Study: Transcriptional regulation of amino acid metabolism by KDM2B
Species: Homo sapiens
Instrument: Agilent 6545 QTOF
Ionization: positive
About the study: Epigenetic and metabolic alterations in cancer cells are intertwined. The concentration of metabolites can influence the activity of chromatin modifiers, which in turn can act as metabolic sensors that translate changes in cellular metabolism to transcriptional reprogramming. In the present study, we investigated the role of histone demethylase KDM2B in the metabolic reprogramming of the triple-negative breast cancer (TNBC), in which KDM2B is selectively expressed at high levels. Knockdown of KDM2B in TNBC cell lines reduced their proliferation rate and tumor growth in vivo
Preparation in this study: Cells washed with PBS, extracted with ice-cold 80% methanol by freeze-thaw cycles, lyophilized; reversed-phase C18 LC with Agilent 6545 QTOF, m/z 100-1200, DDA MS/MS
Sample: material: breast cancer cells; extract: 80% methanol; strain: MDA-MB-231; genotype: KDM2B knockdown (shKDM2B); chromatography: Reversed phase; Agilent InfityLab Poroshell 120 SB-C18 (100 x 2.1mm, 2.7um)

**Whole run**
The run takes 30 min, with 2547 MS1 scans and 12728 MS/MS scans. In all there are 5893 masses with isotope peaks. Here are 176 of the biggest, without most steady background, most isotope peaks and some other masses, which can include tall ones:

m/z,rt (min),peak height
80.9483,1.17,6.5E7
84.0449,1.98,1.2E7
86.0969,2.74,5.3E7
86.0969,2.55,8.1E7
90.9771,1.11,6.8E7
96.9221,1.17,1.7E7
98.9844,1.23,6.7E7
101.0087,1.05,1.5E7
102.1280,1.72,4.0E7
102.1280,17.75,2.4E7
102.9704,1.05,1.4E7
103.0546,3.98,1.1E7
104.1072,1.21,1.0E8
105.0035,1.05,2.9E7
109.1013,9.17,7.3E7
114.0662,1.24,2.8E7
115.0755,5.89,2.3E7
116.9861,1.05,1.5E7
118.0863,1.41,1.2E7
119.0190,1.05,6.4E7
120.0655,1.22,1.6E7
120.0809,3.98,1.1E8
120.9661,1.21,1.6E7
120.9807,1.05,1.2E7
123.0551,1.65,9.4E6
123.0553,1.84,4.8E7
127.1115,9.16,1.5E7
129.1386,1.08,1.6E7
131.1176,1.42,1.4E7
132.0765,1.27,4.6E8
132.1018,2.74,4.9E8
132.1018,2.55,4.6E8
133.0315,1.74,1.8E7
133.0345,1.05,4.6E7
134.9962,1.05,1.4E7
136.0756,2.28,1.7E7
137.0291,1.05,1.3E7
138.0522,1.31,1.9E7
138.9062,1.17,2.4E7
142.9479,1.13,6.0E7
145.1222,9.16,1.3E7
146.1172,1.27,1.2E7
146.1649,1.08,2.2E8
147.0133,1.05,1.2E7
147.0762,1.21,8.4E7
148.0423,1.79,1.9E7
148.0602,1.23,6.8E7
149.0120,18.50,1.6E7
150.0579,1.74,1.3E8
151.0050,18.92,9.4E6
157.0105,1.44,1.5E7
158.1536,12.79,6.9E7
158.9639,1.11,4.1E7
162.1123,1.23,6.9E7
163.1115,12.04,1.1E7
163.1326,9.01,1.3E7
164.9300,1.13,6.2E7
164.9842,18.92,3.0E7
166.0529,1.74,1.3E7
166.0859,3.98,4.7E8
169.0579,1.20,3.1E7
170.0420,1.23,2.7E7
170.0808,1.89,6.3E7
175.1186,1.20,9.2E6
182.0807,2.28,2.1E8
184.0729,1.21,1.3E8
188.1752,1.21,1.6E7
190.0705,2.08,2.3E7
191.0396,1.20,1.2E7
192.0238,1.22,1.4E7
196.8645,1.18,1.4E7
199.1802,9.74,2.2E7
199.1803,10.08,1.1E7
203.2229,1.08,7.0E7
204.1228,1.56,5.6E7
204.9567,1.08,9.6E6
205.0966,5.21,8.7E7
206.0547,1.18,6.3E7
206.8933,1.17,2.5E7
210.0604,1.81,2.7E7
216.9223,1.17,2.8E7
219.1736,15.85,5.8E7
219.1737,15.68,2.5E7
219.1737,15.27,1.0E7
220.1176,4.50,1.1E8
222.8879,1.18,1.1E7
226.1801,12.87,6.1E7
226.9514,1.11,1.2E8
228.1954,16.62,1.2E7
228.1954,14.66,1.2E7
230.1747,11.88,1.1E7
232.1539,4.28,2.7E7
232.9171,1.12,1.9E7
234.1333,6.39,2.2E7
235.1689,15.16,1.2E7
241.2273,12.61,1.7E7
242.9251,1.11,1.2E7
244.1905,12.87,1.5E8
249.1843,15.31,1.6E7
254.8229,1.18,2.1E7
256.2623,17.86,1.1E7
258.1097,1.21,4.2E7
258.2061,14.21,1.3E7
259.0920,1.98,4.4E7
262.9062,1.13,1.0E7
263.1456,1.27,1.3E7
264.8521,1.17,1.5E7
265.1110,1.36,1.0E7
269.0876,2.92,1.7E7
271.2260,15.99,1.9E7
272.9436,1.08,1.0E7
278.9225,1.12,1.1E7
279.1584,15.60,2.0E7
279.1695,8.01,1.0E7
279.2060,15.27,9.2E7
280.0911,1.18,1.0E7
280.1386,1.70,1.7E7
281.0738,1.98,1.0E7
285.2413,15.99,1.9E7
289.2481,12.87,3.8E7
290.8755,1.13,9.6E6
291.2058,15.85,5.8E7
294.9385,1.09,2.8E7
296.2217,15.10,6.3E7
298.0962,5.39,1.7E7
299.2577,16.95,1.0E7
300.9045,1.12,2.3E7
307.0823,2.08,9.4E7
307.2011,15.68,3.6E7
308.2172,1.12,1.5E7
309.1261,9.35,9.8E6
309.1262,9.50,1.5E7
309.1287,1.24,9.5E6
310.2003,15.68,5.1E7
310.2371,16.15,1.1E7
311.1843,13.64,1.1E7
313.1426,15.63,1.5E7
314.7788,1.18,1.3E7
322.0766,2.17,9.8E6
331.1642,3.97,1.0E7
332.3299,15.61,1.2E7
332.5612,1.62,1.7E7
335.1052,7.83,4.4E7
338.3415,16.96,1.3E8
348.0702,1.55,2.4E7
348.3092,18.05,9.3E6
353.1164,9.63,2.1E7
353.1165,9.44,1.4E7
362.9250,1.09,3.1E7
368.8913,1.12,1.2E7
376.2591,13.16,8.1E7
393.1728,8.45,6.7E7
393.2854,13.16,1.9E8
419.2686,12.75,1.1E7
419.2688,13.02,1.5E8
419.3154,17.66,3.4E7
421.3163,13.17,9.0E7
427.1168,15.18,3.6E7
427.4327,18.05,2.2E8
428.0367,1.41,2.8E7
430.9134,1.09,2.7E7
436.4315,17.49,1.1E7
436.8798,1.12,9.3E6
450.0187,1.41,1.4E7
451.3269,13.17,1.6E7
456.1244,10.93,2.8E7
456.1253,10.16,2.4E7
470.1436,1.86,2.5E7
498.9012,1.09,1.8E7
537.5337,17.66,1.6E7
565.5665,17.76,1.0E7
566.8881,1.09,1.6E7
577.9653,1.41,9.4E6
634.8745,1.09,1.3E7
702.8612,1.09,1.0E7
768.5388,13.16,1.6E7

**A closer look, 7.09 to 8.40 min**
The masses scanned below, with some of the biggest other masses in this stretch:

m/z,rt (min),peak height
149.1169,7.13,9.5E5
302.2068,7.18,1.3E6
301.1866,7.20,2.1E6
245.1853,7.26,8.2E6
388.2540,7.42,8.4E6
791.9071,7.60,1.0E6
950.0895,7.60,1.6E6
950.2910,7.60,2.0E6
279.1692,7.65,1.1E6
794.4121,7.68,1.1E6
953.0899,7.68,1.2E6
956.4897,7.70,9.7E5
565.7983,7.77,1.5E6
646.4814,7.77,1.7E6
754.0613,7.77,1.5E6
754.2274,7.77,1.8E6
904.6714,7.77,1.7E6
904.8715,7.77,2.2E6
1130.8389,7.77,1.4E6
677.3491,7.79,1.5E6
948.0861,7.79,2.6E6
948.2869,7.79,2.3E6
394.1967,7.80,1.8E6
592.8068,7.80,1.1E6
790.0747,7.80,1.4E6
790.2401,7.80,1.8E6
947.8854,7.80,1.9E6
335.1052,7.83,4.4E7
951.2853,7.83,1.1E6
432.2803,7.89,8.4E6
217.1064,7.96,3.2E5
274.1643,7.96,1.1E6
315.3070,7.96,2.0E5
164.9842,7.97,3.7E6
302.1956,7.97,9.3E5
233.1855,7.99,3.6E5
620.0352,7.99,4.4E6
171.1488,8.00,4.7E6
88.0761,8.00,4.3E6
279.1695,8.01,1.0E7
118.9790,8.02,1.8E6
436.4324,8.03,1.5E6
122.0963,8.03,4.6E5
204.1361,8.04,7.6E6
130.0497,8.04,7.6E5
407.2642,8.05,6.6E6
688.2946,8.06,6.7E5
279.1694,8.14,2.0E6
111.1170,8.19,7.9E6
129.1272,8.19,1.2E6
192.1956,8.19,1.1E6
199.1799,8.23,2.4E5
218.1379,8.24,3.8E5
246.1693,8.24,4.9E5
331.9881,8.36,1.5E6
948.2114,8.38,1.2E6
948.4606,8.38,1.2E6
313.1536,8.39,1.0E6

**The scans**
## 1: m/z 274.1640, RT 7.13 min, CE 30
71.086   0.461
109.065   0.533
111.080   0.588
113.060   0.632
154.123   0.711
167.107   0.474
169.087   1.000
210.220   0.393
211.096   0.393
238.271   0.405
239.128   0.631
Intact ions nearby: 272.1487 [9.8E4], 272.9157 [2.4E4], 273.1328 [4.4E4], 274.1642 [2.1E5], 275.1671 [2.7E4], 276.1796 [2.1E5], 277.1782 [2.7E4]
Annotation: Ion formula probably C13H24NO5+.
Assigned peaks: m/z 71.086 C5H11+; m/z 109.065 C7H9O+; m/z 111.080 C7H11O+; m/z 113.060 C6H9O2+; m/z 154.123 C9H16NO+; m/z 167.107 C10H15O2+; m/z 169.087 C9H13O3+; m/z 239.128 C13H19O4+ (H2O + NH3 lost)

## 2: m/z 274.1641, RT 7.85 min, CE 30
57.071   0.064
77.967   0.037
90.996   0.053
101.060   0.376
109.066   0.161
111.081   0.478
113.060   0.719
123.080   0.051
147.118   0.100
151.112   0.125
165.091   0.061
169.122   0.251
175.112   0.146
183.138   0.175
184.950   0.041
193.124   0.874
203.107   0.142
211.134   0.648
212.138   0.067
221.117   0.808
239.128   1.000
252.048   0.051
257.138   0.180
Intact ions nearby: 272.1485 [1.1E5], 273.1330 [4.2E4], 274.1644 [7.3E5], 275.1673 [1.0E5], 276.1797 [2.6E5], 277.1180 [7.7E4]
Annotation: C13H24NO5+; most likely C13H20O5 as [M+NH4]+. No structure assigned.
Assigned peaks: m/z 57.071 C4H9+; m/z 101.060 C5H9O2+; m/z 109.066 C7H9O+; m/z 111.081 C7H11O+; m/z 113.060 C6H9O2+; m/z 123.080 C8H11O+; m/z 147.118 C11H15+; m/z 151.112 C10H15O+; m/z 165.091 C10H13O2+; m/z 169.122 C10H17O2+; m/z 175.112 C12H15O+; m/z 183.138 C11H19O2+ (C2H5NO3 lost); m/z 193.124 C12H17O2+; m/z 203.107 C13H15O2+; m/z 211.134 C12H19O3+ (CH5NO2 lost); m/z 221.117 C13H17O3+ (2 H2O + NH3 lost); m/z 239.128 C13H19O4+ (H2O + NH3 lost)
Chance of each structure for C13H20O5 [M+NH4]+: 0.37 CC1CC(C)(C2OC(=O)C(C)C(O)C2C)OC1=O; 0.08 CC(=O)C1(C)CC2(O)CC(C)(C(C)=O)OC2(C)O1; 0.55 something else

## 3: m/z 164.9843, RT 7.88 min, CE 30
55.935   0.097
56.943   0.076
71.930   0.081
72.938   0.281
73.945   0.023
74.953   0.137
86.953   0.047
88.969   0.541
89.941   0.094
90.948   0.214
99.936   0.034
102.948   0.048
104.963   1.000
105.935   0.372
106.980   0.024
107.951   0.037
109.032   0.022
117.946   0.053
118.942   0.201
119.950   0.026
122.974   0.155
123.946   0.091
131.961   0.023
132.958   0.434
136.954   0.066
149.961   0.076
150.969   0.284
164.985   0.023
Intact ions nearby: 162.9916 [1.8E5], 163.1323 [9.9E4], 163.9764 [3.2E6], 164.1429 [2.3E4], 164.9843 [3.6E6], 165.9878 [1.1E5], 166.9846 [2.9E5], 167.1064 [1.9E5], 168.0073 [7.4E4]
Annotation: Likely inorganic or metal-containing ion.

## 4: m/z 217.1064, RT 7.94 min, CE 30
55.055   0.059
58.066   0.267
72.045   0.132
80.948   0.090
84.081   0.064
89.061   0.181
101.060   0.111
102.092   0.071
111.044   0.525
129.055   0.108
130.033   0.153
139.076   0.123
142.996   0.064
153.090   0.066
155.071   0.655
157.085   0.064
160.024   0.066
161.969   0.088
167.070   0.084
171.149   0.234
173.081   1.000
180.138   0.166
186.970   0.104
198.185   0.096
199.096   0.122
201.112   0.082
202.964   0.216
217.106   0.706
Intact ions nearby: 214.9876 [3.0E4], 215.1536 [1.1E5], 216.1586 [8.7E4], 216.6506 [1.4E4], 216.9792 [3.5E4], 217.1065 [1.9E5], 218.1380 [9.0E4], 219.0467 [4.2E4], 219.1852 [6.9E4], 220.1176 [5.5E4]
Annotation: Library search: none. No formula scored well. Low-mass fragments fit 155.071 C8H11O3+, 129.055 C6H9O3+, 111.044 C6H7O2+, 101.060 C5H9O2+, 89.061 C4H9O2+, 84.081 C5H10N+. Possible markers: 89.061 (polyethylene glycol unit).

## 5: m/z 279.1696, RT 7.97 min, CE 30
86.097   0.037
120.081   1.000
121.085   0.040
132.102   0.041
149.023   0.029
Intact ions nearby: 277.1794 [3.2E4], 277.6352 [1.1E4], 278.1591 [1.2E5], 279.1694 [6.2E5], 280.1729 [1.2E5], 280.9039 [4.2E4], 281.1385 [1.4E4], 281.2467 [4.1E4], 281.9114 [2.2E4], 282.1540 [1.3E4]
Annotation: [M+H]+ of H-Phe-Leu-OH (C15H22N2O3); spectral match. CC(C)CC(NC(=O)C(N)Cc1ccccc1)C(=O)O Alternative with the same formula: Phenylalanylisoleucine (CCC(C)C(NC(=O)C(N)Cc1ccccc1)C(=O)O). (Organic acids and derivatives / Carboxylic acids and derivatives).
Assigned peaks: m/z 86.097 C5H12N+; m/z 120.081 C8H10N+; m/z 132.102 C6H14NO2+

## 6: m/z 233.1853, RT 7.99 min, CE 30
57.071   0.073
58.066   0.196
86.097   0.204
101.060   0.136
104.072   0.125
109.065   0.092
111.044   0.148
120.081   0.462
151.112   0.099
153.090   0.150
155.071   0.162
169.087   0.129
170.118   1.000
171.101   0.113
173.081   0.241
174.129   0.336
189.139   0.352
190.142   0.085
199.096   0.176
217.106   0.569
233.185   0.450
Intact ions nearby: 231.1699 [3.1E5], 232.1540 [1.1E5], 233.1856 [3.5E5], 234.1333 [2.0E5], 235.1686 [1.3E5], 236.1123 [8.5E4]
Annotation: Ion formula probably C11H25N2O3+.
Assigned peaks: m/z 57.071 C4H9+; m/z 58.066 C3H8N+; m/z 86.097 C5H12N+; m/z 101.060 C5H9O2+; m/z 104.072 C4H10NO2+; m/z 109.065 C7H9O+; m/z 111.044 C6H7O2+; m/z 120.081 C8H10N+; m/z 151.112 C10H15O+; m/z 170.118 C9H16NO2+; m/z 233.185 precursor

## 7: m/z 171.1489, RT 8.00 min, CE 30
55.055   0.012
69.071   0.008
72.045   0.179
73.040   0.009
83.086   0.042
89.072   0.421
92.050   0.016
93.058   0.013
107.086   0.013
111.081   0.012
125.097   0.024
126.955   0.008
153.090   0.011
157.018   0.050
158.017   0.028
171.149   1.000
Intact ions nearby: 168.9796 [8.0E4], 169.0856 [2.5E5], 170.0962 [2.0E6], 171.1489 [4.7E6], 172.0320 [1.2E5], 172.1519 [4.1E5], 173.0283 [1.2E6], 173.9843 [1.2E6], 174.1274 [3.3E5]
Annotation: Tentatively 3-Cyclohexyl-1,1-dimethylurea, CN(C)C(=O)NC1CCCCC1 (C9H18N2O, [M+H]+).
Assigned peaks: m/z 72.045 C3H6NO+ (C6H13N lost); m/z 83.086 C6H11+ (C3H8N2O lost); m/z 89.072 C3H9N2O+ (C6H10 lost); m/z 125.097 C8H13O+ (CH6N2 lost); m/z 171.149 precursor
Chance of each structure for C9H18N2O [M+H]+: 0.64 3-Cyclohexyl-1,1-dimethylurea, CN(C)C(=O)NC1CCCCC1; 0.36 something else

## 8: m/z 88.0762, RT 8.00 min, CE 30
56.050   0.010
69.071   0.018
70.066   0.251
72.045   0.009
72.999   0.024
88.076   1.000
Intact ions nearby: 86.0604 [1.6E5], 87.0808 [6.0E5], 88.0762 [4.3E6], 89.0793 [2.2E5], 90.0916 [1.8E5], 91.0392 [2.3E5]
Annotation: The ion is C4H10NO+.
Assigned peaks: m/z 70.066 C4H8N+ (H2O lost); m/z 88.076 precursor
Chance of each structure: 0.28 Diethanolamine, OCCNCCO as [M+H-H2O]+; 0.05 1,2-dimethylaziridin-2-ol, CN1CC1(C)O as [M+H]+; 0.04 2-(1-Aziridinyl)ethanol, OCCN1CC1 as [M+H]+; 0.63 something else

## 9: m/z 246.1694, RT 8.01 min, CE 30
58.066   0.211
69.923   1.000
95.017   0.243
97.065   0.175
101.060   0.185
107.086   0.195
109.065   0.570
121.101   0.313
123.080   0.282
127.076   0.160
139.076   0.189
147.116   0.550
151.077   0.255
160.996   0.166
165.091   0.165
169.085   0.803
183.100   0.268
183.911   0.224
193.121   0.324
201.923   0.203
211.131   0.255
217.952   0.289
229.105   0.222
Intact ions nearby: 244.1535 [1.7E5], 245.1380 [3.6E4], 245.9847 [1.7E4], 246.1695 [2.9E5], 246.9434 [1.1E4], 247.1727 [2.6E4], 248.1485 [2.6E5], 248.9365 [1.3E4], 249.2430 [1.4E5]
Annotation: Ion formula probably C12H24NO4+. This scan alone may not settle the call.

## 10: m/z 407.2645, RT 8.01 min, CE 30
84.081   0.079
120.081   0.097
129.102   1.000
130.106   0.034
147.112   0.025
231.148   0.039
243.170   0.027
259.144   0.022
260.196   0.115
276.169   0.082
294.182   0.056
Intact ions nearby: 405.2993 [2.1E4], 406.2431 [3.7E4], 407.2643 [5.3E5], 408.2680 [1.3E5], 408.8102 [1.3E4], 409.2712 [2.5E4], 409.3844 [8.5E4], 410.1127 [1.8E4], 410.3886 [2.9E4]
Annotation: Tentatively Lys-Phe-Leu, CC(C)CC(NC(=O)C(Cc1ccccc1)NC(=O)C(N)CCCCN)C(=O)O or a related isomer (C21H34N4O4, [M+H]+). Class: Polypeptides.
Assigned peaks: m/z 84.081 C5H10N+; m/z 120.081 C8H10N+; m/z 129.102 C6H13N2O+; m/z 294.182 C15H24N3O3+
Chance of each structure for C21H34N4O4 [M+H]+: 0.08 Lys-Phe-Leu, CC(C)CC(NC(=O)C(Cc1ccccc1)NC(=O)C(N)CCCCN)C(=O)O; 0.05 Lys-Phe-Ile, CCC(C)C(NC(=O)C(Cc1ccccc1)NC(=O)C(N)CCCCN)C(=O)O; 0.87 something else

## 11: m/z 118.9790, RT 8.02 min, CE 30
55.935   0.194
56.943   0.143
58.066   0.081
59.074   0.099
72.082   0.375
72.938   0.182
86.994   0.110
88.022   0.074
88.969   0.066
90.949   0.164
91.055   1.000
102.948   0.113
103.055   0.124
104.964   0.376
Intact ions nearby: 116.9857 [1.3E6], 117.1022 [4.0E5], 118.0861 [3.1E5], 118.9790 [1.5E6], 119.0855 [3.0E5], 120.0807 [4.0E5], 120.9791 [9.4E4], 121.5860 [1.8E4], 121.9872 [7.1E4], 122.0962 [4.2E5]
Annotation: Likely inorganic or metal-containing ion. This scan alone may not settle the call.

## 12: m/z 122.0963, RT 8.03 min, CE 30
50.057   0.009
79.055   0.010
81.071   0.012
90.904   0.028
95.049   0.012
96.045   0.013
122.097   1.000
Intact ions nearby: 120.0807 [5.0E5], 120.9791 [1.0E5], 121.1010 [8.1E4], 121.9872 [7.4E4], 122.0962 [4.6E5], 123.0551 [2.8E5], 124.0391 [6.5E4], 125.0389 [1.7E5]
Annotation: The ion is C8H12N+. This scan alone may not settle the call.

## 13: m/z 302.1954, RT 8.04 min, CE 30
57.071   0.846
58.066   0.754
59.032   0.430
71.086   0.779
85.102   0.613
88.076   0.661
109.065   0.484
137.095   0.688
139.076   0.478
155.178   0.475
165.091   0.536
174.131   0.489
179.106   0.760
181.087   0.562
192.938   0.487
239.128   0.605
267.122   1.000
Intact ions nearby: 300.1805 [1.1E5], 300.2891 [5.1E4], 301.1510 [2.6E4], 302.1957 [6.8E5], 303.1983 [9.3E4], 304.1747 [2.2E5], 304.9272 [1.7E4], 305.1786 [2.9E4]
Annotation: Ion formula probably C15H28NO5+.
Assigned peaks: m/z 57.071 C4H9+; m/z 58.066 C3H8N+; m/z 71.086 C5H11+; m/z 85.102 C6H13+; m/z 88.076 C4H10NO+; m/z 109.065 C7H9O+; m/z 139.076 C8H11O2+; m/z 165.091 C10H13O2+; m/z 239.128 C13H19O4+

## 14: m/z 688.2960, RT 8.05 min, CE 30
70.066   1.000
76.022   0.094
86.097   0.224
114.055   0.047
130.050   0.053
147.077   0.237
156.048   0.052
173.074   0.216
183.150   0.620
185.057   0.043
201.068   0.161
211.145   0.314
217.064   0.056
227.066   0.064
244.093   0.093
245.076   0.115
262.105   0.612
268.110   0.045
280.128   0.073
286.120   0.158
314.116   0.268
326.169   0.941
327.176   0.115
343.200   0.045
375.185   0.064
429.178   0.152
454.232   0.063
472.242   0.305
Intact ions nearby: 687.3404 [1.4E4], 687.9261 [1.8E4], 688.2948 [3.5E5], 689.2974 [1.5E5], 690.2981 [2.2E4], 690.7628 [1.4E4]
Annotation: Ion formula probably C28H46N7O11S+.
Assigned peaks: m/z 70.066 C4H8N+; m/z 76.022 C2H6NS+; m/z 86.097 C5H12N+; m/z 114.055 C5H8NO2+; m/z 130.050 C5H8NO3+; m/z 147.077 C5H11N2O3+; m/z 156.048 C7H10NOS+; m/z 173.074 C7H13N2OS+; m/z 183.150 C10H19N2O+; m/z 201.068 C6H11N5OS+•; m/z 211.145 C11H19N2O2+; m/z 227.066 C9H11N2O5+; m/z 262.105 C9H16N3O6+; m/z 314.116 C17H12N7+; m/z 454.232 C20H32N5O7+; m/z 472.242 C20H34N5O8+

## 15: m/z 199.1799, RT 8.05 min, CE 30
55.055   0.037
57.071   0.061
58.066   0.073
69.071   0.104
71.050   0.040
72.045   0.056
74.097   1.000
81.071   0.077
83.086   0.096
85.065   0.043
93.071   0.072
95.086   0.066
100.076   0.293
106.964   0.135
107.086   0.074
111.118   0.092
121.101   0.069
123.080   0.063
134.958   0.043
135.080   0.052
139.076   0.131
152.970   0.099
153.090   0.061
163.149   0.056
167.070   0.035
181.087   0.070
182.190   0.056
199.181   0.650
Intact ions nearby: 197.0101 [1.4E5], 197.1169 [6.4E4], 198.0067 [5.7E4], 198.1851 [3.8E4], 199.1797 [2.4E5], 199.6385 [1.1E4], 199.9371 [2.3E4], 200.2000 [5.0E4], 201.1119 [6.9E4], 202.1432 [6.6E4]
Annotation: C11H23N2O+; most likely C11H22N2O as [M+H]+. No structure assigned. Class: Organic carbonic acids and derivatives.
Assigned peaks: m/z 57.071 C4H9+; m/z 58.066 C3H8N+; m/z 69.071 C5H9+; m/z 71.050 C4H7O+; m/z 72.045 C3H6NO+; m/z 74.097 C4H12N+; m/z 81.071 C6H9+; m/z 83.086 C6H11+; m/z 85.065 C5H9O+; m/z 93.071 C7H9+; m/z 95.086 C7H11+; m/z 100.076 C5H10NO+ (C6H13N lost); m/z 107.086 C8H11+; m/z 111.118 C8H15+ (C3H8N2O lost); m/z 121.101 C9H13+; m/z 199.181 precursor
Chance of each structure for C11H22N2O [M+H]+: 0.42 3-cyclohexyl-1,1-diethylurea, CCN(CC)C(=O)NC1CCCCC1; 0.06 3-(cyclopentylmethyl)-1,1-diethylurea, CCN(CC)C(=O)NCC1CCCC1; 0.52 something else

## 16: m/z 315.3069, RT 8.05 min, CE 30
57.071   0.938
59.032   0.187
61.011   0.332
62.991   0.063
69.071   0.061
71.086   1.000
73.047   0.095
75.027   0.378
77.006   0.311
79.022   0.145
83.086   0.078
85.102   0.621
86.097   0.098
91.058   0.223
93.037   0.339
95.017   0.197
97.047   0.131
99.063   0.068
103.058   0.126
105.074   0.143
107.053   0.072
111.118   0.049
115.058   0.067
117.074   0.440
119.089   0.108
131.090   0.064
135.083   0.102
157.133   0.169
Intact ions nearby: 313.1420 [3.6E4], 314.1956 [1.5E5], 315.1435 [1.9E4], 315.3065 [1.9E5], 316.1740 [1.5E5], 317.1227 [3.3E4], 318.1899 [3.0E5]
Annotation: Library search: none. No formula scored well. Low-mass fragments fit 86.097 C5H12N+, 85.102 C6H13+, 83.086 C6H11+, 71.086 C5H11+.

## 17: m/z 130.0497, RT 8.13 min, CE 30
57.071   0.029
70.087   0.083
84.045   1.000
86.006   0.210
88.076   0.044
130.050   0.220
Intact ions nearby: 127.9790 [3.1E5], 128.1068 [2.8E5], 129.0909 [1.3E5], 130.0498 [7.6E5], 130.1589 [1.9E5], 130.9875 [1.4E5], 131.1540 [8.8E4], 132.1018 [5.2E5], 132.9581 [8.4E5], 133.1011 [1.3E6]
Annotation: The ion is C5H8NO3+. Class: Carboxylic acids and derivatives. May be an in-source fragment.
Assigned peaks: m/z 84.045 C4H6NO+ (CH2O2 lost); m/z 130.050 precursor

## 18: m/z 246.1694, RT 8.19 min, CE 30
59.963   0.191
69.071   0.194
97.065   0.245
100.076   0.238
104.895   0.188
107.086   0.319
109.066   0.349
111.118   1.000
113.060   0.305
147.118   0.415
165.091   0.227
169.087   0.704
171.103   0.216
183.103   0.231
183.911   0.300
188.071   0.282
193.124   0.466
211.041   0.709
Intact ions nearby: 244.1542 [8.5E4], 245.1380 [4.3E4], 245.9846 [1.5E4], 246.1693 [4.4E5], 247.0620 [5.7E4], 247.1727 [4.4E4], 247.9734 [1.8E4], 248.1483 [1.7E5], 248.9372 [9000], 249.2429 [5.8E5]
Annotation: The ion is C12H24NO4+.
Assigned peaks: m/z 69.071 C5H9+; m/z 97.065 C6H9O+; m/z 107.086 C8H11+; m/z 109.066 C7H9O+; m/z 111.118 C8H15+; m/z 113.060 C6H9O2+; m/z 147.118 C11H15+; m/z 165.091 C10H13O2+; m/z 169.087 C9H13O3+; m/z 171.103 C9H15O3+ (C3H9NO lost); m/z 183.103 C10H15O3+; m/z 193.124 C12H17O2+ (2 H2O + NH3 lost)

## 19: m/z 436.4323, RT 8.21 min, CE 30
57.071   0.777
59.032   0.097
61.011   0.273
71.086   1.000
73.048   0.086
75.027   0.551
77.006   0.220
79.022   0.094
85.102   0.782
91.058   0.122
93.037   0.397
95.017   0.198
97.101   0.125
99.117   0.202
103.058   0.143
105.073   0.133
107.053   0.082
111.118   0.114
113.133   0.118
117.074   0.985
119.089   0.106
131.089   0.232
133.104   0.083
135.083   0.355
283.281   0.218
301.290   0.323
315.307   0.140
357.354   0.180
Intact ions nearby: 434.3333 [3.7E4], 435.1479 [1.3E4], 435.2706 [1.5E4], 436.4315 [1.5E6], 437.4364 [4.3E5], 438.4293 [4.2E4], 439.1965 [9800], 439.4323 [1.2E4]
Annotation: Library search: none. No formula scored well. Low-mass fragments fit 113.133 C8H17+, 111.118 C8H15+, 99.117 C7H15+, 97.101 C7H13+, 85.102 C6H13+, 71.086 C5H11+.

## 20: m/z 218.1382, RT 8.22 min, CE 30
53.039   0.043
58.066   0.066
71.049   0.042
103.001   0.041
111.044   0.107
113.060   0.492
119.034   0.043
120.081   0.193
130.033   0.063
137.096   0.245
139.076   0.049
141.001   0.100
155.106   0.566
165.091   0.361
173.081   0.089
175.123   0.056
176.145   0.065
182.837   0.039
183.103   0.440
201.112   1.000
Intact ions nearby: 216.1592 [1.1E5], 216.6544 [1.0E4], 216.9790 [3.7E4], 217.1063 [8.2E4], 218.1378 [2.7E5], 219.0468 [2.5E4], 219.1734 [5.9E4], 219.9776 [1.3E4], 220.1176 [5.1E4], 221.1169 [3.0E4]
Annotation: C10H20NO4+; most likely C10H16O4 as [M+NH4]+. No structure assigned.
Assigned peaks: m/z 53.039 C4H5+; m/z 71.049 C4H7O+; m/z 111.044 C6H7O2+; m/z 113.060 C6H9O2+; m/z 119.034 C4H7O4+ (C6H13N lost); m/z 137.096 C9H13O+; m/z 139.076 C8H11O2+; m/z 165.091 C10H13O2+ (2 H2O + NH3 lost); m/z 173.081 C8H13O4+ (C2H7N lost); m/z 183.103 C10H15O3+ (H2O + NH3 lost)
Chance of each structure for C10H16O4 [M+NH4]+: 0.37 Camphoric acid, CC1(C(=O)O)CCC(C(=O)O)C1(C)C; 0.05 5,7-dioxodecanoic acid, CCCC(=O)CC(=O)CCCC(=O)O; 0.03 2-[1-(carboxymethyl)cyclohexyl]acetic acid, O=C(O)CC1(CC(=O)O)CCCCC1; 0.55 something else

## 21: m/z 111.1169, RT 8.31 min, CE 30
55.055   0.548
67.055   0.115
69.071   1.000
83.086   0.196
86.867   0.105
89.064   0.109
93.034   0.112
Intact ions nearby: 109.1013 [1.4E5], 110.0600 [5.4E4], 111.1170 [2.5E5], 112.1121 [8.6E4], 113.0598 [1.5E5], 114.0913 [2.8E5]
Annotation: The ion is C8H15+.
Assigned peaks: m/z 55.055 C4H7+ (C4H8 lost); m/z 67.055 C5H7+ (C3H8 lost); m/z 69.071 C5H9+ (C3H6 lost); m/z 83.086 C6H11+ (C2H4 lost)

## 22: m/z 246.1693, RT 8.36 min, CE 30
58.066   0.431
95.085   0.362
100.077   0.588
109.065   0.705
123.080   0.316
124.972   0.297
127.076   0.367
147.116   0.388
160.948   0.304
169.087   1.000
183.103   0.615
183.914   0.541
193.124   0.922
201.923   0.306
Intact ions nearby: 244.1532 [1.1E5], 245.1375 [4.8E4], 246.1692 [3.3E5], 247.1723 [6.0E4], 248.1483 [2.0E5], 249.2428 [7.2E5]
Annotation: The ion is C12H24NO4+.
Assigned peaks: m/z 95.085 C7H11+; m/z 109.065 C7H9O+; m/z 123.080 C8H11O+; m/z 127.076 C7H11O2+; m/z 169.087 C9H13O3+; m/z 183.103 C10H15O3+; m/z 193.124 C12H17O2+ (2 H2O + NH3 lost)

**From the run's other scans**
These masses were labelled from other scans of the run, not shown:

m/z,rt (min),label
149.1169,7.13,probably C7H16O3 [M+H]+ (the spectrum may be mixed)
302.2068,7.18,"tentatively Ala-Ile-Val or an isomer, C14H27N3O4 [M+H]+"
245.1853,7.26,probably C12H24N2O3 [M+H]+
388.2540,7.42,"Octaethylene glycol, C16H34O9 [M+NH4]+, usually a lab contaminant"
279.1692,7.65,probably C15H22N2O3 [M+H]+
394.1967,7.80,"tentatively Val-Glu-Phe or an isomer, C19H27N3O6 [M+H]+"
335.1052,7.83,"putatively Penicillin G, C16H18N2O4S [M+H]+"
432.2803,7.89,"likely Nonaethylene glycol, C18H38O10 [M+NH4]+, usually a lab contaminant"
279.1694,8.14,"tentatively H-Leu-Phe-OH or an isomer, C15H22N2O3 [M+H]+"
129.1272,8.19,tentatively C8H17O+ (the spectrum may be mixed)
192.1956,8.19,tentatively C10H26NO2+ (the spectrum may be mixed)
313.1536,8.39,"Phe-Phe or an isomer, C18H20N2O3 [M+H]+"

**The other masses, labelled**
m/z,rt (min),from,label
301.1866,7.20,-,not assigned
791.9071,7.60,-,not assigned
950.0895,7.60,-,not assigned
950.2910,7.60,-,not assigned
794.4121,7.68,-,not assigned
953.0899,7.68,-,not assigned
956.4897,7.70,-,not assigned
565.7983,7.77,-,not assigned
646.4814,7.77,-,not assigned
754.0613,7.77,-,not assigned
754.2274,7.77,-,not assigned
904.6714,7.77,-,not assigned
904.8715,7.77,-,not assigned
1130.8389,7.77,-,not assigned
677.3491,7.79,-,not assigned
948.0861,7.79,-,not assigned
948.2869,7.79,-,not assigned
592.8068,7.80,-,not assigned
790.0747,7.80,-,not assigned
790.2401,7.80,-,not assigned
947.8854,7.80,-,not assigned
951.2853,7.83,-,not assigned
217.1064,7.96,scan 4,not assigned
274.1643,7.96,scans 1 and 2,probably C13H20O5 [M+NH4]+
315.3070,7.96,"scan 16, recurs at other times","not assigned (perhaps background, or a peak's tail)"
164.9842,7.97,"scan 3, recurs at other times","probably an inorganic or metal-containing ion (perhaps background, or a peak's tail)"
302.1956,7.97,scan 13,tentatively C15H28NO5+
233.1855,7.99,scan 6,tentatively C11H25N2O3+
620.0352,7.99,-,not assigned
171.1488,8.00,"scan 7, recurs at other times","tentatively 3-Cyclohexyl-1,1-dimethylurea, C9H18N2O [M+H]+ (perhaps background, or a peak's tail)"
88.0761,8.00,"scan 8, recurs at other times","C4H10NO+ (perhaps background, or a peak's tail)"
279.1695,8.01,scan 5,"putatively H-Phe-Leu-OH or an isomer, C15H22N2O3 [M+H]+"
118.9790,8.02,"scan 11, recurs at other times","probably an inorganic or metal-containing ion (perhaps background, or a peak's tail)"
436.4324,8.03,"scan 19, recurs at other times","not assigned (perhaps background, or a peak's tail)"
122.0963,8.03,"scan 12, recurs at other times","probably C8H12N+ (perhaps background, or a peak's tail)"
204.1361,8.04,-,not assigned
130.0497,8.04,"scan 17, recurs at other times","C5H8NO3+ (perhaps background, or a peak's tail)"
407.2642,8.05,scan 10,"tentatively Lys-Phe-Leu or an isomer, C21H34N4O4 [M+H]+"
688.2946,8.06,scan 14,tentatively C28H46N7O11S+
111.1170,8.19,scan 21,C8H15+
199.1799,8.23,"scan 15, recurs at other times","probably C11H22N2O [M+H]+ (perhaps background, or a peak's tail)"
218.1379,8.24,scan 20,probably C10H16O4 [M+NH4]+
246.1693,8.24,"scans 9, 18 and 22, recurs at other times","tentatively C12H24NO4+ (perhaps background, or a peak's tail)"
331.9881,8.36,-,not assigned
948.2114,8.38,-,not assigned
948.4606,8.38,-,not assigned